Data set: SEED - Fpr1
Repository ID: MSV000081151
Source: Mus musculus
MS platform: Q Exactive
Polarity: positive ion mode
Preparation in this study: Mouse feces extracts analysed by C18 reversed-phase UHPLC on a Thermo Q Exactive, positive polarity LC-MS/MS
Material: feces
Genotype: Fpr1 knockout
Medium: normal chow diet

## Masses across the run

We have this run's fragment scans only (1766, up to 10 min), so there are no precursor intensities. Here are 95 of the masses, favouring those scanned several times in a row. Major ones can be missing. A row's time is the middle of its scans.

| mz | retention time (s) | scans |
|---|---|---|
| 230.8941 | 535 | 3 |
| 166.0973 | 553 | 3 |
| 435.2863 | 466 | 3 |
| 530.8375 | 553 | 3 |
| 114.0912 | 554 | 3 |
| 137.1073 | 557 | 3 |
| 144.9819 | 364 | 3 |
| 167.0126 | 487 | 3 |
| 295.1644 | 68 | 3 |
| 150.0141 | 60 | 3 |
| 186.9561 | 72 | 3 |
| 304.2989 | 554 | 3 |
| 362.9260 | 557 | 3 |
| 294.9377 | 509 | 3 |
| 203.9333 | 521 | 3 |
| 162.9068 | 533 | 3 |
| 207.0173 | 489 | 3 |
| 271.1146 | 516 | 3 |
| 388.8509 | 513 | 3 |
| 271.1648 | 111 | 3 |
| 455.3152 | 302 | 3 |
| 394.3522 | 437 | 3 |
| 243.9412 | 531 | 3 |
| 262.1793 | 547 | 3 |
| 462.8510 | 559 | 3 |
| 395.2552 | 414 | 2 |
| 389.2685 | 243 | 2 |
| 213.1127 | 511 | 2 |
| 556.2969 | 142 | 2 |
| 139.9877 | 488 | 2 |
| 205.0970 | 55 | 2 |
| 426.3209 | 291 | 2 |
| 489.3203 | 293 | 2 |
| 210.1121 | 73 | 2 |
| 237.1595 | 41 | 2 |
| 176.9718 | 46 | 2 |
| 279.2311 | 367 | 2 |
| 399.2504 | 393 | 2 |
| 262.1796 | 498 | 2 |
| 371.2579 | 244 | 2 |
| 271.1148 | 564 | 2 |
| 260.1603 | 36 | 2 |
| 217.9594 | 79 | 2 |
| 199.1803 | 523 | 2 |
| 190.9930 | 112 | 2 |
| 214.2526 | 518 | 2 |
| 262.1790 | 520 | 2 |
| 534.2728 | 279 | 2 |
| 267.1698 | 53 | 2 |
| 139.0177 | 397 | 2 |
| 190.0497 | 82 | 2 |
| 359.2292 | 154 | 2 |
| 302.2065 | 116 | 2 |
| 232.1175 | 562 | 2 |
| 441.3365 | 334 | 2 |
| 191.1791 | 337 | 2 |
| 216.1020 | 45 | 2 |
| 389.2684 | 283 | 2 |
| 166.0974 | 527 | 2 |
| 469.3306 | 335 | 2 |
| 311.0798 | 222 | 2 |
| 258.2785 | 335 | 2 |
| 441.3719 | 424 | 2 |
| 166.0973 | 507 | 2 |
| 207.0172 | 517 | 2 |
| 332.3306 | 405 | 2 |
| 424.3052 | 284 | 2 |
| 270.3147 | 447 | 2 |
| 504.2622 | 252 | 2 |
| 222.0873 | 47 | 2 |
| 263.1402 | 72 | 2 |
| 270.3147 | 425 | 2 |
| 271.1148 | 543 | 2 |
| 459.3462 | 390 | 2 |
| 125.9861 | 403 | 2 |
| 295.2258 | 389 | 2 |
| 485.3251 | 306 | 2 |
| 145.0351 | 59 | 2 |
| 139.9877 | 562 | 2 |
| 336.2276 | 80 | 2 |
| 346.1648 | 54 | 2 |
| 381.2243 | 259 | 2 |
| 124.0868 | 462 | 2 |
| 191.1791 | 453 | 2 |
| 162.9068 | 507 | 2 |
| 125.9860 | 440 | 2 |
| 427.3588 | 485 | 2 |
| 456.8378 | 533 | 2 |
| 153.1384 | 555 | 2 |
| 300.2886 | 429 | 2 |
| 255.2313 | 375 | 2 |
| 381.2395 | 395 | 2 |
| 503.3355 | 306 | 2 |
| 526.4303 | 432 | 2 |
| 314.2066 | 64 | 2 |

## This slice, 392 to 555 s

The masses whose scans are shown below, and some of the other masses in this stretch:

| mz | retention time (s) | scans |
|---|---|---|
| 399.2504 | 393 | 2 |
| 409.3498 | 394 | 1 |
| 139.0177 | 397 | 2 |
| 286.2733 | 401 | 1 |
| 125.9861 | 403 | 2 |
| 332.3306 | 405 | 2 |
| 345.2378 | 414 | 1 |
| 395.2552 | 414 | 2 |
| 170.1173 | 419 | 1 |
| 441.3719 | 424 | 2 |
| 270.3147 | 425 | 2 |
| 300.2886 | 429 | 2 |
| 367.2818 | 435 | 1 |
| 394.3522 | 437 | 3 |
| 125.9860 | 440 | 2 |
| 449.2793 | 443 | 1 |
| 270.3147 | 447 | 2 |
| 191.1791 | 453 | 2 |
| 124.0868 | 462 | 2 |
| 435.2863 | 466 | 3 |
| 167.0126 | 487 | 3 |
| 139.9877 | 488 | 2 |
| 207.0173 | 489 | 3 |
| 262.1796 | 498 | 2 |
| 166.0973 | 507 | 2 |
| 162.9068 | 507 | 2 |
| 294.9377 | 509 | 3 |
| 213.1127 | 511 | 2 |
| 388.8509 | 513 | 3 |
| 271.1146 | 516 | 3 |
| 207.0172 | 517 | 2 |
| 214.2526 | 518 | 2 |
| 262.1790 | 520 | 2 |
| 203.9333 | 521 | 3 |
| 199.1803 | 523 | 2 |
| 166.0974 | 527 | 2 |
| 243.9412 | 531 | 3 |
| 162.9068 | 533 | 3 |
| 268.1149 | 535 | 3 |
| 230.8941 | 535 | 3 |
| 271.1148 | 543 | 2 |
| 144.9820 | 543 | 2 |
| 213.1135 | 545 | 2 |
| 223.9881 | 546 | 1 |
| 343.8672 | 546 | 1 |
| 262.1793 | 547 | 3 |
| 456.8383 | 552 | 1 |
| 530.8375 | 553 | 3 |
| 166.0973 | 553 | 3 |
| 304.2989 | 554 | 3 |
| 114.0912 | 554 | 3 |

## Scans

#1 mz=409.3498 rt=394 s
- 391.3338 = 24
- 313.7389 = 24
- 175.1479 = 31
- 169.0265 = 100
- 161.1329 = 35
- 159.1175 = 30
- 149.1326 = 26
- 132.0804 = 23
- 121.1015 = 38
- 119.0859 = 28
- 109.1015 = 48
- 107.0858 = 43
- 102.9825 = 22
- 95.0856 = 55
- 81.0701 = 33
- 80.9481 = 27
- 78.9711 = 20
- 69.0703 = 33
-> Low-mass fragments fit 161.1329 C12H17+, 159.1175 C12H15+, 149.1326 C11H17+, 132.0804 C9H10N+, 121.1015 C9H13+, 119.0859 C9H11+, 109.1015 C8H13+, 107.0858 C8H11+, 95.0856 C7H11+, 81.0701 C6H9+, 69.0703 C5H9+.

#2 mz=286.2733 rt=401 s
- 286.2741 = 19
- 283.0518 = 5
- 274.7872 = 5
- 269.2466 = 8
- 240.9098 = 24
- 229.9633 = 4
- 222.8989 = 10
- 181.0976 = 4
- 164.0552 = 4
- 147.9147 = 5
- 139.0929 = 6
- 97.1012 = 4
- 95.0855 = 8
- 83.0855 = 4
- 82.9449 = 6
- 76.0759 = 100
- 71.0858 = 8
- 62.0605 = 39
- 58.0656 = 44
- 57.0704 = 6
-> Tentatively Pentadecanoyl Ethanolamide, CCCCCCCCCCCCCCC(=O)NCCO or a related isomer (C17H35NO2, [M+H]+). (p = 0.61).
Peak formulas, by exact mass:
  57.0704 = C4H9+
  58.0656 = C3H8N+
  62.0605 = C2H8NO+
  71.0858 = C5H11+
  76.0759 = C3H10NO+
  83.0855 = C6H11+
  95.0855 = C7H11+
  97.1012 = C7H13+
  269.2466 = C17H33O2+ loss of NH3
  286.2741 = precursor
Structure candidates for C17H35NO2 [M+H]+, most likely first:
  Pentadecanoyl Ethanolamide, CCCCCCCCCCCCCCC(=O)NCCO: 0.17
  N-(2-hydroxypropyl)tetradecanamide, CCCCCCCCCCCCCC(=O)NCC(C)O: 0.05
  not listed: 0.78

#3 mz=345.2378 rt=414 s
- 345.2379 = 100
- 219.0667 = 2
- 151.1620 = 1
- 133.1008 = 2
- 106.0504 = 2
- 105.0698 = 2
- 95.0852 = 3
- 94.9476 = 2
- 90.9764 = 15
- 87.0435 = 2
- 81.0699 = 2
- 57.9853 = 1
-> Low-mass fragments fit 133.1008 C10H13+, 106.0504 C3H8NO3+, 105.0698 C8H9+, 95.0852 C7H11+, 87.0435 C4H7O2+, 81.0699 C6H9+.

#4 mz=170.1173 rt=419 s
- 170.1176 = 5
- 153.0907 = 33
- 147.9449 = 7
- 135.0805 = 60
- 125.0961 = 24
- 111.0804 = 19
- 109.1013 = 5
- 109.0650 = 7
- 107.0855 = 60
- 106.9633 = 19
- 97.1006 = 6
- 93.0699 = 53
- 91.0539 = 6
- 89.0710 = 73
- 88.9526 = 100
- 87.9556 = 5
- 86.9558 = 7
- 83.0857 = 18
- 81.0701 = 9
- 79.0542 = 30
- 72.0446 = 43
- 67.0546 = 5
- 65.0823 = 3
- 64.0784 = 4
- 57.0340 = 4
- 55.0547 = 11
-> Ion formula C9H16NO2+; adduct and structure open. (p = 0.99).
Peak formulas, by exact mass:
  55.0547 = C4H7+
  57.0340 = C3H5O+
  67.0546 = C5H7+
  72.0446 = C3H6NO+ loss of C6H10O
  79.0542 = C6H7+ loss of C3H9NO2
  81.0701 = C6H9+ loss of C3H7NO2
  83.0857 = C6H11+ loss of C3H5NO2
  91.0539 = C7H7+
  93.0699 = C7H9+ loss of C2H7NO2
  97.1006 = C7H13+ loss of C2H3NO2
  107.0855 = C8H11+ loss of CH5NO2
  109.0650 = C7H9O+ loss of C2H7NO
  109.1013 = C8H13+ loss of CH3NO2
  111.0804 = C7H11O+ loss of C2H5NO
  125.0961 = C8H13O+ loss of CH3NO
  135.0805 = C9H11O+ loss of H2O + NH3
  153.0907 = C9H13O2+ loss of NH3
  170.1176 = precursor

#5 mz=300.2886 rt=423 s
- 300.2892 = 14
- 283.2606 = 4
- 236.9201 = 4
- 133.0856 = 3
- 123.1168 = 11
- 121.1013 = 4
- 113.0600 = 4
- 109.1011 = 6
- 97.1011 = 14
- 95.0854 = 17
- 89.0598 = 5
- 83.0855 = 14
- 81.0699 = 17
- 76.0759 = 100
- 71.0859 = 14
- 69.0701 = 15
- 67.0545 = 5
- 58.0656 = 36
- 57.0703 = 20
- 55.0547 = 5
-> Tentatively N-(2-hydroxypropyl)pentadecanamide, CCCCCCCCCCCCCCC(=O)NCC(C)O or a related isomer (C18H37NO2, [M+H]+). (p = 0.63). Likely class: Fatty Acyls.
Peak formulas, by exact mass:
  55.0547 = C4H7+
  57.0703 = C4H9+
  58.0656 = C3H8N+
  67.0545 = C5H7+
  69.0701 = C5H9+
  71.0859 = C5H11+
  76.0759 = C3H10NO+
  81.0699 = C6H9+
  83.0855 = C6H11+
  95.0854 = C7H11+
  97.1011 = C7H13+
  109.1011 = C8H13+
  123.1168 = C9H15+
  300.2892 = precursor

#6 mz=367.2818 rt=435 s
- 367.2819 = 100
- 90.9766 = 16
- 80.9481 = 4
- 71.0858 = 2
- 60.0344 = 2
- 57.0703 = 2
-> Low-mass fragments fit 71.0858 C5H11+, 57.0703 C4H9+.

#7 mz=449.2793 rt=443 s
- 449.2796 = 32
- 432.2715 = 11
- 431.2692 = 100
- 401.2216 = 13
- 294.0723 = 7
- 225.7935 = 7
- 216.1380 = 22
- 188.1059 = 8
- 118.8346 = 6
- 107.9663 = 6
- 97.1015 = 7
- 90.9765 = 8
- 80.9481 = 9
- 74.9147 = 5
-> Losses from the precursor: H2O to 431.2692. Candidate ion formulas, none certain: C28H37N2O3+, score 0.80. If right, neutral C28H36N2O3, [M+H]+. Assuming C28H37N2O3+: fragment formulas: 431.2692 C28H35N2O2+, 401.2216 C26H29N2O2+, 216.1380 C14H18NO+, 97.1015 C7H13+.

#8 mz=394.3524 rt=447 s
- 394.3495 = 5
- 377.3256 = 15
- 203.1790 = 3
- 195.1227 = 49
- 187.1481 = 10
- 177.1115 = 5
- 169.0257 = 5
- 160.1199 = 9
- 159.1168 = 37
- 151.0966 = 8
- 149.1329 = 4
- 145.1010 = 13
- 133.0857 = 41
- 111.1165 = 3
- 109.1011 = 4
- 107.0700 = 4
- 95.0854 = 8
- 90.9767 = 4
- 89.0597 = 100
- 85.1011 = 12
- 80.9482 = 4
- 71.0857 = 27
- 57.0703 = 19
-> Tentatively 2-[2-[2-(2-tridecoxyethoxy)ethoxy]ethoxy]ethanol, CCCCCCCCCCCCCOCCOCCOCCOCCO or a related isomer (C21H44O5, [M+NH4]+). (p = 0.58).
Peak formulas, by exact mass:
  57.0703 = C4H9+
  71.0857 = C5H11+
  85.1011 = C6H13+
  95.0854 = C7H11+
  107.0700 = C4H11O3+
  145.1010 = C11H13+
  149.1329 = C11H17+
  151.0966 = C6H15O4+
  159.1168 = C12H15+
  187.1481 = C14H19+
  195.1227 = C8H19O5+
  377.3256 = C21H45O5+ loss of NH3
  394.3495 = precursor

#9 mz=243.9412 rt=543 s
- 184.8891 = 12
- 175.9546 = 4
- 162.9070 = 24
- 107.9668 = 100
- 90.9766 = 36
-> Reads as inorganic or metal-containing ion. (p = 0.80)

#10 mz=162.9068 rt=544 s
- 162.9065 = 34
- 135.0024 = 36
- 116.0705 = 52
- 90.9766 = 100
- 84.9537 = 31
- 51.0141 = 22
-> Reads as inorganic or metal-containing ion. A better scan would help confirm this. (p = 0.78)

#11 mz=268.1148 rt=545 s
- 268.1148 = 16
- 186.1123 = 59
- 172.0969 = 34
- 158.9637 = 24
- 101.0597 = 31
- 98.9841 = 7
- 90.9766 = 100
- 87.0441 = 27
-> Low-mass fragments fit 172.0969 C8H14NO3+, 101.0597 C5H9O2+, 87.0441 C4H7O2+.

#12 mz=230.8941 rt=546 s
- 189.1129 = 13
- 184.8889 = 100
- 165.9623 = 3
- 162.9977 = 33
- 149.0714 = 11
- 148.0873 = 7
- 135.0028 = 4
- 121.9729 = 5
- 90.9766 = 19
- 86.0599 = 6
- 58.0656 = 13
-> Losses from the precursor: CH2O2 to 184.8889.

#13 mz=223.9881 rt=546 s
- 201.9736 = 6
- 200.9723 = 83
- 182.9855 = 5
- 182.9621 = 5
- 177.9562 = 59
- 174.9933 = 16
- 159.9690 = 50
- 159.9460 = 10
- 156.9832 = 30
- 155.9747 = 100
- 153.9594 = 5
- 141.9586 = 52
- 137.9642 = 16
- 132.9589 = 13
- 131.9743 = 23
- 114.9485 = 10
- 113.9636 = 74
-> Reads as inorganic or metal-containing ion. (p = 0.80)

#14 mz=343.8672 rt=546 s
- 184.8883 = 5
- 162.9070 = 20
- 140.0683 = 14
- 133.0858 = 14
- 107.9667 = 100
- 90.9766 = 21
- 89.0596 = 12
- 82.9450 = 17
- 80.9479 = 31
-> Reads as inorganic or metal-containing ion. (p = 0.80)

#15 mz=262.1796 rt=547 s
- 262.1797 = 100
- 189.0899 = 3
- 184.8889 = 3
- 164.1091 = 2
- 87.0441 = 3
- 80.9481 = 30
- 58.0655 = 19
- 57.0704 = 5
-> Ion formula C16H24NO2+; adduct and structure open. A better scan would help confirm this.

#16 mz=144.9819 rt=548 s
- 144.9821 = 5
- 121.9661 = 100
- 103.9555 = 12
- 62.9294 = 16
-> Reads as inorganic or metal-containing ion. (p = 0.80)

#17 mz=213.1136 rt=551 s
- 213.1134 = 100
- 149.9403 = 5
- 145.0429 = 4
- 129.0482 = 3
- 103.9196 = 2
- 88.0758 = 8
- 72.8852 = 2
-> Best ion formula, uncertain: C12H13N4+. A better scan would help confirm this.

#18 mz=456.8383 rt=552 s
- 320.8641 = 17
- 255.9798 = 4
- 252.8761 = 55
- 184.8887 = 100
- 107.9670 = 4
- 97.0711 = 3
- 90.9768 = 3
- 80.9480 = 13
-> Reads as inorganic or metal-containing ion. (p = 0.80)

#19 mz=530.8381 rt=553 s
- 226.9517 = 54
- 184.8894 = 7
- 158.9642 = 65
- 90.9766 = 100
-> Reads as salt cluster ion (C5H9O12Cl2Na7K+). (p = 0.85)

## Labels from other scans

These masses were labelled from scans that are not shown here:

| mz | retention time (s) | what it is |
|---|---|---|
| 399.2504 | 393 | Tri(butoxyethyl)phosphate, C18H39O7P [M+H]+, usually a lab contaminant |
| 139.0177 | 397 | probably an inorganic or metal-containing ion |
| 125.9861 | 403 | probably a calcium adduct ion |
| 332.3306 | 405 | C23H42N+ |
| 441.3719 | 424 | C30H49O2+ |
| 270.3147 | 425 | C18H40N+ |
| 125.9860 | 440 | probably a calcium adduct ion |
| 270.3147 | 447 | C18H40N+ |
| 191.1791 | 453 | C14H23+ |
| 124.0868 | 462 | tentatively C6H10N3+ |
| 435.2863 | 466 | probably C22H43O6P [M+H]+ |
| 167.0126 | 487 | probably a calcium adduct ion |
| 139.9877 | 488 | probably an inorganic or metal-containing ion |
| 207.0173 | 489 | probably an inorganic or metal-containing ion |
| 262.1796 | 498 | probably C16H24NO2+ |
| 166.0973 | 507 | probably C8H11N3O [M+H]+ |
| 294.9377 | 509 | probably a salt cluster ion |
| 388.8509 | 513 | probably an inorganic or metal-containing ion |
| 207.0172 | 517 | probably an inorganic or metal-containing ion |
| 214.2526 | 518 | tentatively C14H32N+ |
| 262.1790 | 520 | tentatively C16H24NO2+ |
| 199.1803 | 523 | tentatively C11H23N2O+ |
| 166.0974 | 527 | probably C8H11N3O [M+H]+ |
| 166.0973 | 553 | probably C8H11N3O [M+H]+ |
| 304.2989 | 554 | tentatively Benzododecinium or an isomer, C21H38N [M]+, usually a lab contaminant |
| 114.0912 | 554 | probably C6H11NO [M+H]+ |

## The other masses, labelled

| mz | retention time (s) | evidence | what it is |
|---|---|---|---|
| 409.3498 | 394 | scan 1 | no label |
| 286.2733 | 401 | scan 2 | tentatively Pentadecanoyl Ethanolamide or an isomer, C17H35NO2 [M+H]+ |
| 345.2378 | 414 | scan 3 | no label |
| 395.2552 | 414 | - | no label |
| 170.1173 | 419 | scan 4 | C9H16NO2+ |
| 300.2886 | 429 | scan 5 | tentatively N-(2-hydroxypropyl)pentadecanamide or an isomer, C18H37NO2 [M+H]+ |
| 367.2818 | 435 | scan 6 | no label |
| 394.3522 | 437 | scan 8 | tentatively 2-[2-[2-(2-tridecoxyethoxy)ethoxy]ethoxy]ethanol or an isomer, C21H44O5 [M+NH4]+, usually a lab contaminant |
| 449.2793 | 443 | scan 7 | no label |
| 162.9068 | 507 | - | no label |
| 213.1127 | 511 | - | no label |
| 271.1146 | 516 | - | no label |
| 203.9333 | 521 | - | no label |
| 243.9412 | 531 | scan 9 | probably an inorganic or metal-containing ion |
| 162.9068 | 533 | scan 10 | probably an inorganic or metal-containing ion |
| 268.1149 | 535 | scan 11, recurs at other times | no label (perhaps background, or a peak's tail) |
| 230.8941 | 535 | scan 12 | no label |
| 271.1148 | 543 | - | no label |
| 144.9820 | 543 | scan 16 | probably an inorganic or metal-containing ion |
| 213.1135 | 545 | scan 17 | tentatively C12H13N4+ |
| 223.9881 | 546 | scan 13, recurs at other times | probably an inorganic or metal-containing ion (perhaps background, or a peak's tail) |
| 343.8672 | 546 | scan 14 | probably an inorganic or metal-containing ion |
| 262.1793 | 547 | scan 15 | probably C16H24NO2+ |
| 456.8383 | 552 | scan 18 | probably an inorganic or metal-containing ion |
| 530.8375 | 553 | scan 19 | probably a salt cluster ion |